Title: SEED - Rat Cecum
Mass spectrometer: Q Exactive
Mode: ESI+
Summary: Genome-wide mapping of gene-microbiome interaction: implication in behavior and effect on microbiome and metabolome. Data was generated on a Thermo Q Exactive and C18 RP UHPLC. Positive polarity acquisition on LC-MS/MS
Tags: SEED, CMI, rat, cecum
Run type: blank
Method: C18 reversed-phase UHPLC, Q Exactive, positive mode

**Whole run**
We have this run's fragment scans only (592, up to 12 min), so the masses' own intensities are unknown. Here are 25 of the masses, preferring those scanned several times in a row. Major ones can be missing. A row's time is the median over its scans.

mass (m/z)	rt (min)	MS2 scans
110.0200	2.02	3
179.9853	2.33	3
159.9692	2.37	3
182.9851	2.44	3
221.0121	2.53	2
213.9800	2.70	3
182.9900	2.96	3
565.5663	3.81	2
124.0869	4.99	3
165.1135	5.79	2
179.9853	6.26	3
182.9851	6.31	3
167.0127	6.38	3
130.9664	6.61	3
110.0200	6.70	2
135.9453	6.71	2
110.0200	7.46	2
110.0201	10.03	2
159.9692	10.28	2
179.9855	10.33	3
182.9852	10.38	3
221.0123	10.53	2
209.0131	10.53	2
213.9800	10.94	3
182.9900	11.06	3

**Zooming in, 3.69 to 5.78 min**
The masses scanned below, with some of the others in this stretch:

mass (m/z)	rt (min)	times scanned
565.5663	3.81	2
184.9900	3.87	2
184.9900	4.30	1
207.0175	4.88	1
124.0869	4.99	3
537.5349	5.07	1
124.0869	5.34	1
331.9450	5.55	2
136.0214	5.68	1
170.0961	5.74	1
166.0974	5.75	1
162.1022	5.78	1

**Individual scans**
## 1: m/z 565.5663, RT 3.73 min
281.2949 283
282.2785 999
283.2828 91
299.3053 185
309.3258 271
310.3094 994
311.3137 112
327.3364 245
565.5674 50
Ion C36H73N2O2+, likely [M+H]+ of C36H72N2O2; structure open. Confidence 0.99.
Ranked candidates for C36H72N2O2 [M+H]+: N-[2-(hexadecanoylamino)ethyl]octadecanamide, CCCCCCCCCCCCCCCCCC(=O)NCCNC(=O)CCCCCCCCCCCCCCC: 0.56; none of these: 0.44
Fragment ions: 281.2949 = C18H37N2+; 282.2785 = C18H36NO+; 299.3053 = C18H39N2O+; 309.3258 = C20H41N2+; 310.3094 = C20H40NO+; 327.3364 = C20H43N2O+; 565.5674 = C36H73N2O2+ (precursor)

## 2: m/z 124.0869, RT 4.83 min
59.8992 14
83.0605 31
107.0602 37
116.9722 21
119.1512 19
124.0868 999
The ion is C6H10N3+. Confidence 1.00.
Fragment ions: 83.0605 = C4H7N2+ (loss of C2H3N); 107.0602 = C6H7N2+ (loss of NH3); 124.0868 = C6H10N3+ (precursor)

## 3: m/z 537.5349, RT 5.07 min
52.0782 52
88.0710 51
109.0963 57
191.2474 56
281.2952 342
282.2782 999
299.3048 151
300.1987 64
Ion C34H69N2O2+, likely [M+H]+ of C34H68N2O2; structure open. Confidence 0.97.
Ranked candidates for C34H68N2O2 [M+H]+: N-[2-(hexadecanoylamino)ethyl]hexadecanamide, CCCCCCCCCCCCCCCC(=O)NCCNC(=O)CCCCCCCCCCCCCCC: 0.56; 2-hexyl-N-[2-(2-hexyldecanoylamino)ethyl]decanamide, CCCCCCCCC(CCCCCC)C(=O)NCCNC(=O)C(CCCCCC)CCCCCCCC: 0.04; none of these: 0.40
Fragment ions: 281.2952 = C18H37N2+; 282.2782 = C18H36NO+; 299.3048 = C18H39N2O+

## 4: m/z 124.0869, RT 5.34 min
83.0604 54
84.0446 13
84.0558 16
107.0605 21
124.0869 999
The ion is C6H10N3+. Confidence 1.00.
Fragment ions: 83.0604 = C4H7N2+ (loss of C2H3N); 84.0558 = C3H6N3+ (loss of C3H4); 107.0605 = C6H7N2+ (loss of NH3); 124.0869 = C6H10N3+ (precursor)

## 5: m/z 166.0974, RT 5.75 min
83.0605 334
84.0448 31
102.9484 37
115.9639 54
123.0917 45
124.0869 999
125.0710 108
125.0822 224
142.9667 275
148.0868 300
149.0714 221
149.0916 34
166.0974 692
Ion C8H12N3O+, likely [M+H]+ of C8H11N3O; structure open. Confidence 0.79.
Fragment ions: 83.0605 = C4H7N2+ (loss of C4H5NO); 123.0917 = C7H11N2+ (loss of HNCO); 124.0869 = C6H10N3+ (loss of C2H2O); 125.0710 = C6H9N2O+ (loss of C2H3N); 148.0868 = C8H10N3+ (loss of H2O); 149.0714 = C8H9N2O+ (loss of NH3); 166.0974 = C8H12N3O+ (precursor)

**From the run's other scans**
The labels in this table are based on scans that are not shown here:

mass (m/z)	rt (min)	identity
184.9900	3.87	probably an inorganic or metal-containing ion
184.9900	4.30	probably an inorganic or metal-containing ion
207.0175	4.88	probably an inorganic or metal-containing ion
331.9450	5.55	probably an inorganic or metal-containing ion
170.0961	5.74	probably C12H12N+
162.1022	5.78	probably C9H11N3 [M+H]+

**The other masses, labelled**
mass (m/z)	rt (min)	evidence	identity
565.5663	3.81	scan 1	probably C36H72N2O2 [M+H]+
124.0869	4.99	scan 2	C6H10N3+
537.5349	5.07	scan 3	probably C34H68N2O2 [M+H]+
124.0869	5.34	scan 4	C6H10N3+
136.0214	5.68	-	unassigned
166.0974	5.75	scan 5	probably C8H11N3O [M+H]+